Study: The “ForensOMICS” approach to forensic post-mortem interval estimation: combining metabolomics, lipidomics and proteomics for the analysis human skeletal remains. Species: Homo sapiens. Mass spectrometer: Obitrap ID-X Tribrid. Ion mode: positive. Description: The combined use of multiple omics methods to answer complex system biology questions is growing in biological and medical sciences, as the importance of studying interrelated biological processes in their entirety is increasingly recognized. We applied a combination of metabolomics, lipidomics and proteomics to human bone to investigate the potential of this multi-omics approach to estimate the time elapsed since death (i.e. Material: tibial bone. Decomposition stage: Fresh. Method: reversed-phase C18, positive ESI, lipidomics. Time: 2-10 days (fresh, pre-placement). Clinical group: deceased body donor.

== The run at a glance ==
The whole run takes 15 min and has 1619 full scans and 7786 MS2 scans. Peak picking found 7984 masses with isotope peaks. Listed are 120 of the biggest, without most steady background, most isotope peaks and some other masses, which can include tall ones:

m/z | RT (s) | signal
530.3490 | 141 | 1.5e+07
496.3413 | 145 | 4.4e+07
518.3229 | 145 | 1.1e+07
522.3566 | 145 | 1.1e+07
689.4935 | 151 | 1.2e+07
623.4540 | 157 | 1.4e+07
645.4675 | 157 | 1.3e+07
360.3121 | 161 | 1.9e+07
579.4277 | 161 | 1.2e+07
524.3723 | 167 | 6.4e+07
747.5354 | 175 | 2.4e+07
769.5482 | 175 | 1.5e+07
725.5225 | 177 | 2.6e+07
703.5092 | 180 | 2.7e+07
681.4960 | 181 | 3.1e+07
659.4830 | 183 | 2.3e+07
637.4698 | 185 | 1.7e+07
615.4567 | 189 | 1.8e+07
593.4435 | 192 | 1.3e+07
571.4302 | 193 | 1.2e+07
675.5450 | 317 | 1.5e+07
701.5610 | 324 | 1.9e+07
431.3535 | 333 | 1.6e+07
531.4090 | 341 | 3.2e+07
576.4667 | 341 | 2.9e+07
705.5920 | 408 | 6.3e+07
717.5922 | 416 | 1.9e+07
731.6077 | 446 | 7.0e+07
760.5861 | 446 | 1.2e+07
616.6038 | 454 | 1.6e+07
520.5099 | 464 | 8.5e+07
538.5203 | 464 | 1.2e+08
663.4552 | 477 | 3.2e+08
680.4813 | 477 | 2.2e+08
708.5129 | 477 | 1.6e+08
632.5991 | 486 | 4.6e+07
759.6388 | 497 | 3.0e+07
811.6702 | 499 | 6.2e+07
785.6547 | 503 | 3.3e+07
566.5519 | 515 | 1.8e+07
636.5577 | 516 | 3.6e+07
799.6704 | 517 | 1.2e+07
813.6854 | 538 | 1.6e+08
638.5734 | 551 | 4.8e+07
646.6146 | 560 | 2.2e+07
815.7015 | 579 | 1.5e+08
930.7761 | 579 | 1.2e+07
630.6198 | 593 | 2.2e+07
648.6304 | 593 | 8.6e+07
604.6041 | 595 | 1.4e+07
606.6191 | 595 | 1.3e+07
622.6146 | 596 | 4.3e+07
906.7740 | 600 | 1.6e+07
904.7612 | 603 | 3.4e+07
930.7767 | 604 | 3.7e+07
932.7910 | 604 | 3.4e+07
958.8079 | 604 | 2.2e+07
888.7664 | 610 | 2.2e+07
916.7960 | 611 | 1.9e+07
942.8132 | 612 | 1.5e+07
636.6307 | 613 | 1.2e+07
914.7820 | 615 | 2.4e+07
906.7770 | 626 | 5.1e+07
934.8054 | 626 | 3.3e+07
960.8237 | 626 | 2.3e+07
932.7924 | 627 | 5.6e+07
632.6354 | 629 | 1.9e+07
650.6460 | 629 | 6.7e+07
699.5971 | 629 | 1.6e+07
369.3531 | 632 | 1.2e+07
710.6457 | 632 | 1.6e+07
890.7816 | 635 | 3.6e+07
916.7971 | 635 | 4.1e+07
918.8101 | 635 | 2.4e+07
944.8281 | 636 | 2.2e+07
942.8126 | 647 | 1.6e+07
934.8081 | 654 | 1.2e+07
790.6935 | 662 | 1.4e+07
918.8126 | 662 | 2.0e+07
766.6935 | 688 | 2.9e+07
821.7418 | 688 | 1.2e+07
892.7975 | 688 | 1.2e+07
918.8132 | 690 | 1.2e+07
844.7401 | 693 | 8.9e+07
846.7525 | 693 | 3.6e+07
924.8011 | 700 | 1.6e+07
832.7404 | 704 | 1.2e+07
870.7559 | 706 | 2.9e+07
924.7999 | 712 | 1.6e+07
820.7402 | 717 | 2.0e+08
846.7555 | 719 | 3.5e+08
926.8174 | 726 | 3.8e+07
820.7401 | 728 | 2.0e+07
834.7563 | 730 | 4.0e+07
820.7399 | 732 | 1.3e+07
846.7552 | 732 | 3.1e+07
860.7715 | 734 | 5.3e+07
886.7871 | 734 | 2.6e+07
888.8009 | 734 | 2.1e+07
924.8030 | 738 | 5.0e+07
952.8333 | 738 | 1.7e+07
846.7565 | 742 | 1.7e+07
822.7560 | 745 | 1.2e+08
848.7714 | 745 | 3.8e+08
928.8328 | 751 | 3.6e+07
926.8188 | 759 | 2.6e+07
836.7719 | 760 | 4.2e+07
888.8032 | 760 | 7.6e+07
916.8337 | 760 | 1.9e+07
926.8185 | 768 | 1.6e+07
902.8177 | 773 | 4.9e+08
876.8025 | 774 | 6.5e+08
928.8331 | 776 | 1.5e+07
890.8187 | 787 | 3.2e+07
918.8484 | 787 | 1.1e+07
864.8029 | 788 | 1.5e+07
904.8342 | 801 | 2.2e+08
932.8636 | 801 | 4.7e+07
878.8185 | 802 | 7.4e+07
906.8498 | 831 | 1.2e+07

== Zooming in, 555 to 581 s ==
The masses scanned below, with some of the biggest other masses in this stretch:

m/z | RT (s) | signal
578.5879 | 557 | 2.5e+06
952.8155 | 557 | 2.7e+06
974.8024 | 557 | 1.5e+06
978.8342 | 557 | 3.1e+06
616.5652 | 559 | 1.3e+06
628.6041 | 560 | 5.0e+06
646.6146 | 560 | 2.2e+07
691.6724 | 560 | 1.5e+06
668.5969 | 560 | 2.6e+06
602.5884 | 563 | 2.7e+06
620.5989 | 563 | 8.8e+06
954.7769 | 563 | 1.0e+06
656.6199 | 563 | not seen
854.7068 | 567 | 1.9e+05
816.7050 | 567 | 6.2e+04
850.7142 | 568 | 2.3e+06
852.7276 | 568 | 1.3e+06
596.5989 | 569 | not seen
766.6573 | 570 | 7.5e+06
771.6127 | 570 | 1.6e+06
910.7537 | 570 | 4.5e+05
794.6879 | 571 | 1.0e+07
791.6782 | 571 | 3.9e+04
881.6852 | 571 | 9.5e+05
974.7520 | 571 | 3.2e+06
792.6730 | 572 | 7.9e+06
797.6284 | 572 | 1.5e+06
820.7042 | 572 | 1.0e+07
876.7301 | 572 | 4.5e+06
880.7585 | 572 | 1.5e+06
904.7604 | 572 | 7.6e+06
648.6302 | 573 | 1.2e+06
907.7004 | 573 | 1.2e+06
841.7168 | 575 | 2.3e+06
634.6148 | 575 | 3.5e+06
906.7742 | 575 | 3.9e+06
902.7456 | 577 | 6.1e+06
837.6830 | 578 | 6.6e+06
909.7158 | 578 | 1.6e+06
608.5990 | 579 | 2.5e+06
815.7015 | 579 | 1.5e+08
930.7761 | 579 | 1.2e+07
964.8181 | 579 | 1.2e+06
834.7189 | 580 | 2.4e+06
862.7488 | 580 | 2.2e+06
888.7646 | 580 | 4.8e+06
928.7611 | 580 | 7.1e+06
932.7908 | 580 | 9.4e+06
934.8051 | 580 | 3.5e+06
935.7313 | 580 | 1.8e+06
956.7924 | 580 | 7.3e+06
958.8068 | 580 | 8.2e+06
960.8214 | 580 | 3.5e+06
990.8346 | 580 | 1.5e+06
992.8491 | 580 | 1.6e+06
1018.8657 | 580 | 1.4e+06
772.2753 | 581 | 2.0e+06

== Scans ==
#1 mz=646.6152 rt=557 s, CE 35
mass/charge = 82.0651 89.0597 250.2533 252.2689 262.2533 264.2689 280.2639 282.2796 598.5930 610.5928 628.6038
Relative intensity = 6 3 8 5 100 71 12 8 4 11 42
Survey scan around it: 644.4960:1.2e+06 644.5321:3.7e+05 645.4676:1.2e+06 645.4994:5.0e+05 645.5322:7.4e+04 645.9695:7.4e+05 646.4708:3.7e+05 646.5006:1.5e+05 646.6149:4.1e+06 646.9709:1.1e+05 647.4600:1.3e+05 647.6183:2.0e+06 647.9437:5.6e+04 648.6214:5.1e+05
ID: ceramide; Cer 42:3;O2; C42H79NO3; [M+H]+.
Peaks:
  628.6038 C42H78NO2+ (H2O lost)
  610.5928 C42H76NO+ (2 H2O lost)
  282.2796 C18H36NO+
  280.2639 C18H34NO+
  264.2689 C18H34N+
  262.2533 C18H32N+
  252.2689 C17H34N+
  250.2533 C17H32N+
  82.0651 C5H8N+

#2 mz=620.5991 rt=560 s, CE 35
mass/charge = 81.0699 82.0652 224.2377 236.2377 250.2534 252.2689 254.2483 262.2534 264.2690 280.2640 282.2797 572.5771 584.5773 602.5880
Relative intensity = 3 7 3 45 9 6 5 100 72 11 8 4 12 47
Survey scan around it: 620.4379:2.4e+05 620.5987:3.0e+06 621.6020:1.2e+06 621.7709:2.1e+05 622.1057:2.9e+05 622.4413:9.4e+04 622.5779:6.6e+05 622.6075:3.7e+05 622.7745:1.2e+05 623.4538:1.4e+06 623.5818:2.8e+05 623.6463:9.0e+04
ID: Cer 40:2;O2, C40H77NO3, [M+H]+; ceramide by its class-specific fragments. Only the total of carbons and double bonds is known.
Peaks:
  602.5880 C40H76NO2+ (H2O lost)
  584.5773 C40H74NO+ (2 H2O lost)
  282.2797 C18H36NO+
  280.2640 C18H34NO+
  264.2690 C18H34N+
  262.2534 C18H32N+
  254.2483 C16H32NO+
  252.2689 C17H34N+
  250.2534 C17H32N+
  236.2377 C16H30N+
  82.0652 C5H8N+

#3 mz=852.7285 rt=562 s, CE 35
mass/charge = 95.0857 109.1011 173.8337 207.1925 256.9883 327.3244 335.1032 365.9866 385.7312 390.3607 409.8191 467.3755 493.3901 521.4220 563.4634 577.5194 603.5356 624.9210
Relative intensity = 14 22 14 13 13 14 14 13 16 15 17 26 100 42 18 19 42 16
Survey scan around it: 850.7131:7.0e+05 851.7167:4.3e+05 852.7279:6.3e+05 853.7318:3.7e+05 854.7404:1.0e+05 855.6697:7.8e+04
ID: Low-mass fragments fit 109.1011 C8H13+, 95.0857 C7H11+.

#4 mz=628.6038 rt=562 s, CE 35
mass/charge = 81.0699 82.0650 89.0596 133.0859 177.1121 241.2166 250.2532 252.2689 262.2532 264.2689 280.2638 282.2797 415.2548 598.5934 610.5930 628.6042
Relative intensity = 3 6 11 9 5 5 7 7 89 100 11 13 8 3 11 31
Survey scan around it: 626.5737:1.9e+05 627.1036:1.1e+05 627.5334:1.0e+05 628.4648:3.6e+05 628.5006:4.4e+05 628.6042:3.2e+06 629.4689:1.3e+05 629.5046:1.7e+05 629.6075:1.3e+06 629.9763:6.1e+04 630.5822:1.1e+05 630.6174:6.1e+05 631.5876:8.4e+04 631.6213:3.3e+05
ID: Comes out with scan 1, and together they fit one molecule, C42H79NO3, as [M+H]+ there and [M+H-H2O]+ here. That would make the ion C42H78NO2+.
Peaks:
  628.6042 precursor
  610.5930 C42H76NO+ (H2O lost)
  282.2797 C18H36NO+
  280.2638 C18H34NO+
  264.2689 C18H34N+
  262.2532 C18H32N+
  252.2689 C17H34N+
  250.2532 C17H32N+
  241.2166 C15H29O2+
  82.0650 C5H8N+

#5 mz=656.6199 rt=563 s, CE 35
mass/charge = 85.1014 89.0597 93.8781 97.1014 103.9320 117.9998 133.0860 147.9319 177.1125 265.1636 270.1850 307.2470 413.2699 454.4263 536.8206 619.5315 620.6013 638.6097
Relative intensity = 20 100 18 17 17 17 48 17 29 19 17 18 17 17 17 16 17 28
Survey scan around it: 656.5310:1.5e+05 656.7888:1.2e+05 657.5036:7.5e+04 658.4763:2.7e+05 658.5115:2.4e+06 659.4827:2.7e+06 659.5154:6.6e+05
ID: A weak lead: Cer 40:0;O4, C40H81NO5, [M+H]+. (p = 0.52).
Peaks:
  638.6097 C40H80NO4+ (H2O lost)
  454.4263 C28H56NO3+
  307.2470 C16H35O5+
  97.1014 C7H13+
  85.1014 C6H13+

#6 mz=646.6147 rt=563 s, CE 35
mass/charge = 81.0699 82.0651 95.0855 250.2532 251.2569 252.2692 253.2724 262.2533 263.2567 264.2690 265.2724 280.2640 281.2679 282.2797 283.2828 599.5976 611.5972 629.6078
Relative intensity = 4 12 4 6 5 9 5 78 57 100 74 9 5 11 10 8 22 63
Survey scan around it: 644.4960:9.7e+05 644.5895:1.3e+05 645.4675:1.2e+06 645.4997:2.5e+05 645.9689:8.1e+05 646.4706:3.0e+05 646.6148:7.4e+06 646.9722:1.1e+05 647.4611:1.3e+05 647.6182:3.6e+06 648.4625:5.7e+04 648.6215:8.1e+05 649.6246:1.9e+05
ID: Level 3: Cer 42:3;O2 | C42H79NO3 | [M+H]+.
Peaks:
  282.2797 C18H36NO+
  280.2640 C18H34NO+
  264.2690 C18H34N+
  262.2533 C18H32N+
  252.2692 C17H34N+
  250.2532 C17H32N+
  95.0855 C7H11+
  82.0651 C5H8N+

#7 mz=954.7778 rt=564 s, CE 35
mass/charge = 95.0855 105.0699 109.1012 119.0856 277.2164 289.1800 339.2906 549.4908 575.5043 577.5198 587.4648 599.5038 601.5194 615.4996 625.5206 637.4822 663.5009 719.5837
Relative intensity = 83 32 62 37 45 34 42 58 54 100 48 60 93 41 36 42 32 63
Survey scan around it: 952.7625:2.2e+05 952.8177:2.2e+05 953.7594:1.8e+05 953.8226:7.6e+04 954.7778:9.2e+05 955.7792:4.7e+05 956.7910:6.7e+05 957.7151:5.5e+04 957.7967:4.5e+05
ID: Best ion formula, uncertain: C57H105NNaO8+. This ion alone may not settle the call. (p = 0.65).
Peaks:
  719.5837 C44H79O7+
  637.4822 C39H66NaO5+
  625.5206 C41H69O4+
  615.4996 C39H67O5+
  601.5194 C39H69O4+
  599.5038 C39H67O4+
  587.4648 C35H64NaO5+
  577.5198 C37H69O4+
  575.5043 C37H67O4+
  339.2906 C21H39O3+
  289.1800 C18H25O3+
  277.2164 C18H29O2+
  119.0856 C9H11+
  109.1012 C8H13+
  105.0699 C8H9+
  95.0855 C7H11+

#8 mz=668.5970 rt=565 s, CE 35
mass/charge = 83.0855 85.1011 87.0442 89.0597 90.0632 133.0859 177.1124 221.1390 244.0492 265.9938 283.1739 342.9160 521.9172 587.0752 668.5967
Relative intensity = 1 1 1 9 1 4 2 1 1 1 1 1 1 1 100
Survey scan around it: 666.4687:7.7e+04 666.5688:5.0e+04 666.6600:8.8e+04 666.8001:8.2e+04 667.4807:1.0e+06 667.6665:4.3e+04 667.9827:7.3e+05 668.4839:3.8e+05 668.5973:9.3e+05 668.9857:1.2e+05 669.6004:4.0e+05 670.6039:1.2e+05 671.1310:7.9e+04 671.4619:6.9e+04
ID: Appears at about the same time as scan 1, and together they fit one molecule, C42H79NO3, as [M+H]+ there and [M+Na]+ here. [M+Na]+ of Cer 42:3;O2, C42H79NO3. This ion alone may not settle the call. (p = 0.92).
Peaks:
  668.5967 precursor
  87.0442 C4H7O2+
  85.1011 C6H13+
  83.0855 C6H11+

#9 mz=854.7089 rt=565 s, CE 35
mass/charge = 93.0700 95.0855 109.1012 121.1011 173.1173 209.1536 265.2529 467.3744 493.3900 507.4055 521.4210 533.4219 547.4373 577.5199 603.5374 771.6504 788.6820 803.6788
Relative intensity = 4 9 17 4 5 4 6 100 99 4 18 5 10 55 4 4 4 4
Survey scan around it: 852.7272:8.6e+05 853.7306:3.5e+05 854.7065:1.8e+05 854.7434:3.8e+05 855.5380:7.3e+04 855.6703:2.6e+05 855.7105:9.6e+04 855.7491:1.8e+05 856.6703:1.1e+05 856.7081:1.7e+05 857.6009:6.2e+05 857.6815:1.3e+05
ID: Low-mass fragments fit 173.1173 C9H17O3+, 109.1012 C8H13+, 95.0855 C7H11+. The spectrum may be mixed.

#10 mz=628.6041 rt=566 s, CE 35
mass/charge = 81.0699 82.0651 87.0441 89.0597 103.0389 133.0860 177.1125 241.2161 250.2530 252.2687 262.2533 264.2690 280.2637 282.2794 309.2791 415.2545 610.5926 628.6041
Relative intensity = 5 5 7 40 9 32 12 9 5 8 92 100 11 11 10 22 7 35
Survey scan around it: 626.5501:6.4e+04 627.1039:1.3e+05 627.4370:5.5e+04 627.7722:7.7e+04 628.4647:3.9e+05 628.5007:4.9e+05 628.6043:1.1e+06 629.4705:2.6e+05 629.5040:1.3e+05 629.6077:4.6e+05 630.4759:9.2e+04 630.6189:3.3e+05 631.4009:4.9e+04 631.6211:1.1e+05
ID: Comes out with scan 1, and the two masses fit one molecule, C42H79NO3, as [M+H]+ there and [M+H-H2O]+ here. That would make the ion C42H78NO2+.
Peaks:
  628.6041 precursor
  610.5926 C42H76NO+ (H2O lost)
  309.2791 C20H37O2+
  282.2794 C18H36NO+
  280.2637 C18H34NO+
  264.2690 C18H34N+
  262.2533 C18H32N+
  252.2687 C17H34N+
  250.2530 C17H32N+
  241.2161 C15H29O2+
  87.0441 C4H7O2+
  82.0651 C5H8N+
  81.0699 C6H9+

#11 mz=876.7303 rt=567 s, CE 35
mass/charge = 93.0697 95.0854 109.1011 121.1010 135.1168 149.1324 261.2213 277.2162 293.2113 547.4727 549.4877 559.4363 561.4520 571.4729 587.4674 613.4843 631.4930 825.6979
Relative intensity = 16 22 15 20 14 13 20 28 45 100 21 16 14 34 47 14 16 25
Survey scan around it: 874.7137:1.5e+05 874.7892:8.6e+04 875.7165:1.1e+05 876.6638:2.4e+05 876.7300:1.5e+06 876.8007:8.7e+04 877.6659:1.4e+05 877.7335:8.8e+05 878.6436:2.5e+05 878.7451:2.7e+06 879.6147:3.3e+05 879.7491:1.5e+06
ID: Best ion formula, uncertain: C53H98NO8+.
Peaks:
  631.4930 C39H67O6+
  587.4674 C37H63O5+
  571.4729 C37H63O4+
  561.4520 C35H61O5+
  559.4363 C35H59O5+
  549.4877 C35H65O4+
  547.4727 C35H63O4+
  293.2113 C18H29O3+
  277.2162 C18H29O2+
  261.2213 C18H29O+
  149.1324 C11H17+
  135.1168 C10H15+
  121.1010 C9H13+
  109.1011 C8H13+
  95.0854 C7H11+
  93.0697 C7H9+

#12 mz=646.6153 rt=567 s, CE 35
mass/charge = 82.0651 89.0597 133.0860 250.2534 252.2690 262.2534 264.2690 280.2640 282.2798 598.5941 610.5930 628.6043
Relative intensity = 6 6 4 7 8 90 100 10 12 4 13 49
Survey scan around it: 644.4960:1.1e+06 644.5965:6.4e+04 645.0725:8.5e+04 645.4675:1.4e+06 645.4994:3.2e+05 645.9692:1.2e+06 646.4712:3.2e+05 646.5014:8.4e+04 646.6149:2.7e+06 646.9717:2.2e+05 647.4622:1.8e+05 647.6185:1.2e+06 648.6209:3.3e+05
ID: [M+H]+ of Cer 42:3;O2, C42H79NO3 (rule-based lipid annotation).
Peaks:
  628.6043 C42H78NO2+ (H2O lost)
  610.5930 C42H76NO+ (2 H2O lost)
  598.5941 C41H76NO+ (CH4O2 lost)
  282.2798 C18H36NO+
  280.2640 C18H34NO+
  264.2690 C18H34N+
  262.2534 C18H32N+
  252.2690 C17H34N+
  250.2534 C17H32N+
  82.0651 C5H8N+

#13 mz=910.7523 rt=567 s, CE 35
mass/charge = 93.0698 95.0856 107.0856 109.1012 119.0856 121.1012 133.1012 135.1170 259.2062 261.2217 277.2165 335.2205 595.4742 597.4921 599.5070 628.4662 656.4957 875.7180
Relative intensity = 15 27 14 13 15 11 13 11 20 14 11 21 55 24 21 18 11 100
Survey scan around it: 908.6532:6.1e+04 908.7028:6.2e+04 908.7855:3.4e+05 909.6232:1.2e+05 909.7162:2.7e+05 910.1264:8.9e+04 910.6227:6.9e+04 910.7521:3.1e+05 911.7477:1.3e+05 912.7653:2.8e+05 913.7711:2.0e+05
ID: Ion formula C57H100NO7+; adduct and structure open. (p = 0.97). Likely class: Glycerolipids.
Peaks:
  595.4742 C39H63O4+
  277.2165 C18H29O2+
  261.2217 C18H29O+
  259.2062 C18H27O+
  135.1170 C10H15+
  121.1012 C9H13+
  119.0856 C9H11+
  109.1012 C8H13+
  107.0856 C8H11+
  95.0856 C7H11+
  93.0698 C7H9+

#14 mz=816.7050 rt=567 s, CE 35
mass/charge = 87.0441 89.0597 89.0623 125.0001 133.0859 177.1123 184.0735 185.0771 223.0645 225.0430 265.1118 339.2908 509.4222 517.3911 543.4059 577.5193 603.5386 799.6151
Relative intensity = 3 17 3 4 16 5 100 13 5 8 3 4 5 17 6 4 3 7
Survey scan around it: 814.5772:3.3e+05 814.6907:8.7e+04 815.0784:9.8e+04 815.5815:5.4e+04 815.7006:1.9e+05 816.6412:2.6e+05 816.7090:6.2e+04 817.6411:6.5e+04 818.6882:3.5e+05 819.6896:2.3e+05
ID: Low-mass fragments fit 89.0597 C4H9O2+. Possible markers: 89.0597 (polyethylene glycol unit). The spectrum may be mixed.

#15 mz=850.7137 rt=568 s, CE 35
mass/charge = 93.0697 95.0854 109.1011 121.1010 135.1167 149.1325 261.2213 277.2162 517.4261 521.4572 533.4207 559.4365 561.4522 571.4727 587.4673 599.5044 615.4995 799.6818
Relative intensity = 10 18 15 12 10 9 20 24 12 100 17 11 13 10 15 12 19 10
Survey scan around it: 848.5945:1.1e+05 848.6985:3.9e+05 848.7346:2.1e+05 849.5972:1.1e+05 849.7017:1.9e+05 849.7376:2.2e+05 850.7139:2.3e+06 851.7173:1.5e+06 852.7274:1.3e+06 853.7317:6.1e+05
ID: Best ion formula, uncertain: C51H96NO8+.
Peaks:
  561.4522 C35H61O5+
  533.4207 C33H57O5+
  521.4572 C33H61O4+
  517.4261 C33H57O4+
  277.2162 C18H29O2+
  261.2213 C18H29O+
  149.1325 C11H17+
  135.1167 C10H15+
  121.1010 C9H13+
  109.1011 C8H13+
  95.0854 C7H11+
  93.0697 C7H9+

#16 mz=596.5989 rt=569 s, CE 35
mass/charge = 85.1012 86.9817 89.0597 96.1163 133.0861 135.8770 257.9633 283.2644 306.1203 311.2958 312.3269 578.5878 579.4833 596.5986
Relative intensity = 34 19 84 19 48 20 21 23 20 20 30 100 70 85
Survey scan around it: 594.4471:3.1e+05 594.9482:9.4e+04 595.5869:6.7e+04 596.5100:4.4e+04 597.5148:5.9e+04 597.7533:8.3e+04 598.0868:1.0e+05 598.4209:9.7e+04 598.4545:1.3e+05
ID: Ion formula C38H78NO3+; adduct and structure open. (p = 0.98).
Peaks:
  596.5986 precursor
  578.5878 C38H76NO2+ (H2O lost)
  312.3269 C20H42NO+
  311.2958 C20H39O2+
  283.2644 C18H35O2+
  85.1012 C6H13+

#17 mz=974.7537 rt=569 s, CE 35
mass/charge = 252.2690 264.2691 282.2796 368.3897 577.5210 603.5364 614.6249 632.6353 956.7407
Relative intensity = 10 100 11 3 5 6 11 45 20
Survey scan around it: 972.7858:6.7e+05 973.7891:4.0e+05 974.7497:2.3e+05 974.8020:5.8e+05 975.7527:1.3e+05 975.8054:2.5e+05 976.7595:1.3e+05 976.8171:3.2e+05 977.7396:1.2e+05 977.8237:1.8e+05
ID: Likely formula C54H103NO13 ([M+H]+, ion C54H104NO13+). (p = 0.98). Likely class: Sphingolipids.
Peaks:
  956.7407 C54H102NO12+ (H2O lost)
  632.6353 C42H82NO2+
  614.6249 C42H80NO+
  603.5364 C39H71O4+
  577.5210 C37H69O4+
  282.2796 C18H36NO+
  264.2691 C18H34N+
  252.2690 C17H34N+

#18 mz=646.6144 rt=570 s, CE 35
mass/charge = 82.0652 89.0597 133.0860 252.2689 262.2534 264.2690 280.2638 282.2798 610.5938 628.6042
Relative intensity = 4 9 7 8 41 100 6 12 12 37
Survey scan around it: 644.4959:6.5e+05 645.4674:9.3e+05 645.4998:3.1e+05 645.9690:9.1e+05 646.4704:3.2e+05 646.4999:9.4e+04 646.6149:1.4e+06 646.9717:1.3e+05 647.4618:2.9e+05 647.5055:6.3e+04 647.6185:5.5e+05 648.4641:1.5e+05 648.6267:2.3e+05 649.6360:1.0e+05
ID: [M+H]+ of Cer 42:3;O2, C42H79NO3. (p = 0.97).
Peaks:
  628.6042 C42H78NO2+ (H2O lost)
  610.5938 C42H76NO+ (2 H2O lost)
  282.2798 C18H36NO+
  280.2638 C18H34NO+
  264.2690 C18H34N+
  262.2534 C18H32N+
  252.2689 C17H34N+
  82.0652 C5H8N+

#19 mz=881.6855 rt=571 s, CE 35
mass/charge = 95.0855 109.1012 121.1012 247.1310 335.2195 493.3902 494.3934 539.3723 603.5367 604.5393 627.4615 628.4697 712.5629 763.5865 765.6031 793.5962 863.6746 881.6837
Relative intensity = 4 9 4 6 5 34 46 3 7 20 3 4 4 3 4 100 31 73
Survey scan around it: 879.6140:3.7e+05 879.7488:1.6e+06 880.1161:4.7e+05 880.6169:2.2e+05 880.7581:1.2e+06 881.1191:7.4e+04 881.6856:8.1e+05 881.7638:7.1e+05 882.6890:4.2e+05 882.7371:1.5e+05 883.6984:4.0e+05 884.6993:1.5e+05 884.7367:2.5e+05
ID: Best ion formula, uncertain: C53H94NaO8+.
Peaks:
  881.6837 precursor
  863.6746 C53H92NaO7+ (H2O lost)
  793.5962 C48H82NaO7+ (C5H12O lost)
  765.6031 C47H82NaO6+
  603.5367 C39H71O4+
  493.3902 C30H53O5+
  335.2195 C18H32NaO4+
  247.1310 C13H20NaO3+
  109.1012 C8H13+
  95.0855 C7H11+

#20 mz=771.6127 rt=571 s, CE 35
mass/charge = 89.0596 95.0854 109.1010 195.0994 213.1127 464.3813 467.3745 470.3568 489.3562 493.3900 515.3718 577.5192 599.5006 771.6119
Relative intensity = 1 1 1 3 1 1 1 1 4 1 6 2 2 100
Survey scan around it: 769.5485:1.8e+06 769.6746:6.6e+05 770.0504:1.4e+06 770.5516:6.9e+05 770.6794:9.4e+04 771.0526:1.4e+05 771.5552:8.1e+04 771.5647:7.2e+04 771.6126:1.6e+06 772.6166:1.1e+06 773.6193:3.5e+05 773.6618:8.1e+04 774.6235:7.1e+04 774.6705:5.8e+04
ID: Best ion formula, uncertain: C46H84NaO7+.
Peaks:
  771.6119 precursor
  599.5006 C37H68NaO4+
  515.3718 C30H52NaO5+
  493.3900 C30H53O5+
  467.3745 C28H51O5+
  213.1127 C11H17O4+
  195.0994 C9H16NaO3+
  109.1010 C8H13+
  95.0854 C7H11+

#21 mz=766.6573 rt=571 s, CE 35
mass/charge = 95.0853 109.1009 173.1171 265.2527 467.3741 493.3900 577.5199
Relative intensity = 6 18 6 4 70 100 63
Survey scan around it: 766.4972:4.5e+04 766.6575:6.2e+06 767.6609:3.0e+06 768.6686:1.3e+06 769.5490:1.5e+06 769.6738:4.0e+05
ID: Best ion formula, uncertain: C46H88NO7+.
Peaks:
  577.5199 C37H69O4+
  493.3900 C30H53O5+
  467.3741 C28H51O5+
  173.1171 C9H17O3+
  109.1009 C8H13+
  95.0853 C7H11+

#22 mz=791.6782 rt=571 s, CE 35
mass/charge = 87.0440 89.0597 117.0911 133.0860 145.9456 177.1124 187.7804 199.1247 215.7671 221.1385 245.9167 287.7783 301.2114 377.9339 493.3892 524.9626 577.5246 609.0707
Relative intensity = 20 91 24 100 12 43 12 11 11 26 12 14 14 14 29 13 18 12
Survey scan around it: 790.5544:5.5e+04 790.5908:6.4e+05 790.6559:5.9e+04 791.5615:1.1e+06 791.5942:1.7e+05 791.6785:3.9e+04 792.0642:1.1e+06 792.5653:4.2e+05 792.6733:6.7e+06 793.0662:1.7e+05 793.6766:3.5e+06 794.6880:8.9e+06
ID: Low-mass fragments fit 117.0911 C6H13O2+, 89.0597 C4H9O2+, 87.0440 C4H7O2+. Possible markers: 89.0597 (polyethylene glycol unit). The spectrum may be mixed.

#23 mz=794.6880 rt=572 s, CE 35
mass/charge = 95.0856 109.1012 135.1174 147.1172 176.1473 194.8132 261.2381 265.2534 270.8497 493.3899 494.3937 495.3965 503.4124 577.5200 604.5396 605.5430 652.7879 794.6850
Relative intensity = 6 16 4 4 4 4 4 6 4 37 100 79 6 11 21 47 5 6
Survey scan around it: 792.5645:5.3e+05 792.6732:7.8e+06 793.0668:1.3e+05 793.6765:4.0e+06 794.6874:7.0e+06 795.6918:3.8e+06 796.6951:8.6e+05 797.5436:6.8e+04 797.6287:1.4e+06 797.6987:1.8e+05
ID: Best ion formula, uncertain: C48H92NO7+.

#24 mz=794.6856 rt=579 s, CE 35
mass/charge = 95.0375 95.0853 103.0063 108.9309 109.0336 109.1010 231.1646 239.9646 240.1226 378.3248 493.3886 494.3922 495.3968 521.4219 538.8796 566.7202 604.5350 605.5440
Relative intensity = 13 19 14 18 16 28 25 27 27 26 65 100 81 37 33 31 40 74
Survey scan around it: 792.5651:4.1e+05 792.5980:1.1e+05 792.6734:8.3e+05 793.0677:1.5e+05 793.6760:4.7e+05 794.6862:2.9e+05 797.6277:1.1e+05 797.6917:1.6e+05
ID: Best ion formula, uncertain: C48H92NO7+.

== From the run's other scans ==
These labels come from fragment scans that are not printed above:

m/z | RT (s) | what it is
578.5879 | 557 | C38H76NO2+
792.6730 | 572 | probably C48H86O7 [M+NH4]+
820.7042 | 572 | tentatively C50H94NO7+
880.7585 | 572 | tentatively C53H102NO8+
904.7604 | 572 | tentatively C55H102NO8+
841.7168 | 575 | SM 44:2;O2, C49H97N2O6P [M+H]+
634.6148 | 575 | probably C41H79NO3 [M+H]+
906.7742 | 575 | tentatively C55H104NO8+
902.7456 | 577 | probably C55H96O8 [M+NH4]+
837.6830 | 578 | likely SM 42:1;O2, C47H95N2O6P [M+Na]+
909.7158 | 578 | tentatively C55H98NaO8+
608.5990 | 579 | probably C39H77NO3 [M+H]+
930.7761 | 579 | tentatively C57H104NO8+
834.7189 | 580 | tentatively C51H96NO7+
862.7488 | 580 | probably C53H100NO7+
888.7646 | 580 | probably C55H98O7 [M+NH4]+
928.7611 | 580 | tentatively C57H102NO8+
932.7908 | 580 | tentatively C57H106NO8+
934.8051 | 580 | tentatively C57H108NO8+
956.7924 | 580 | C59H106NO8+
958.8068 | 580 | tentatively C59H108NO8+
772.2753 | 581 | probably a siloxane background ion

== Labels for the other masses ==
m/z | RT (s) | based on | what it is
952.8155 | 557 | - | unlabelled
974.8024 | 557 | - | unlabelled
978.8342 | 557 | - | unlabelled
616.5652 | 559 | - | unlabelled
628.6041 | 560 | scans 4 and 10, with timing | probably [M+H-H2O]+ of the molecule that gives 646.6146 (Cer 42:3;O2)
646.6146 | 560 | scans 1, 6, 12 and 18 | Cer 42:3;O2, C42H79NO3 [M+H]+
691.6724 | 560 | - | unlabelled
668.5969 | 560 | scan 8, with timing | probably [M+Na]+ of the molecule that gives 646.6146 (Cer 42:3;O2)
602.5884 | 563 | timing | probably [M+H-H2O]+ of the molecule that gives 620.5989 (Cer 40:2;O2)
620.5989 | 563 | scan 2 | Cer 40:2;O2, C40H77NO3 [M+H]+
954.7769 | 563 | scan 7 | tentatively C57H105NNaO8+
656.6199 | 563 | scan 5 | tentatively Cer 40:0;O4, C40H81NO5 [M+H]+ (not in the survey scan, so doubtful)
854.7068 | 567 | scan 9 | unlabelled
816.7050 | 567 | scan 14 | unlabelled
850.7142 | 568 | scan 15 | tentatively C51H96NO8+
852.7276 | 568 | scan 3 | unlabelled
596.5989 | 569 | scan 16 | C38H78NO3+ (not in the survey scan, so doubtful)
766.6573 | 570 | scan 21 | tentatively C46H88NO7+
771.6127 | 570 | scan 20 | tentatively C46H84NaO7+
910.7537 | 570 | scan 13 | C57H100NO7+
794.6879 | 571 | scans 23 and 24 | tentatively C48H92NO7+
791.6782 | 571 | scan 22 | unlabelled
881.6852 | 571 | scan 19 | tentatively C53H94NaO8+
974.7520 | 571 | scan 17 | probably C54H103NO13 [M+H]+
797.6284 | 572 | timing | probably [M+Na]+ of the molecule that gives 792.6730 (C48H86O7)
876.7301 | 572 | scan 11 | tentatively C53H98NO8+
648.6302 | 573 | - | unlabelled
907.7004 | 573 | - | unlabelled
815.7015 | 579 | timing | probably [M+H]+ of the molecule that gives 837.6830 (likely SM 42:1;O2)
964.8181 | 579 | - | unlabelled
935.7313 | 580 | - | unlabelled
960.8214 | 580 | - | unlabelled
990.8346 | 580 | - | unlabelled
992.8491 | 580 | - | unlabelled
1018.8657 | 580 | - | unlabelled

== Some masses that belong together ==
- At 560 s, 3 masses probably come from one molecule, Cer 42:3;O2 (C42H79NO3): 646.6146 [M+H]+, 668.5969 [M+Na]+ and 628.6041 [M+H-H2O]+.
- At 563 s, 2 masses probably come from one molecule, Cer 40:2;O2 (C40H77NO3): 620.5989 [M+H]+ and 602.5884 [M+H-H2O]+.
- At 572 s, 2 masses probably come from one molecule, C48H86O7: 792.6730 [M+NH4]+ and 797.6284 [M+Na]+.
- At 578 s, 2 masses probably come from one molecule, likely SM 42:1;O2 (C47H95N2O6P): 837.6830 [M+Na]+ and 815.7015 [M+H]+.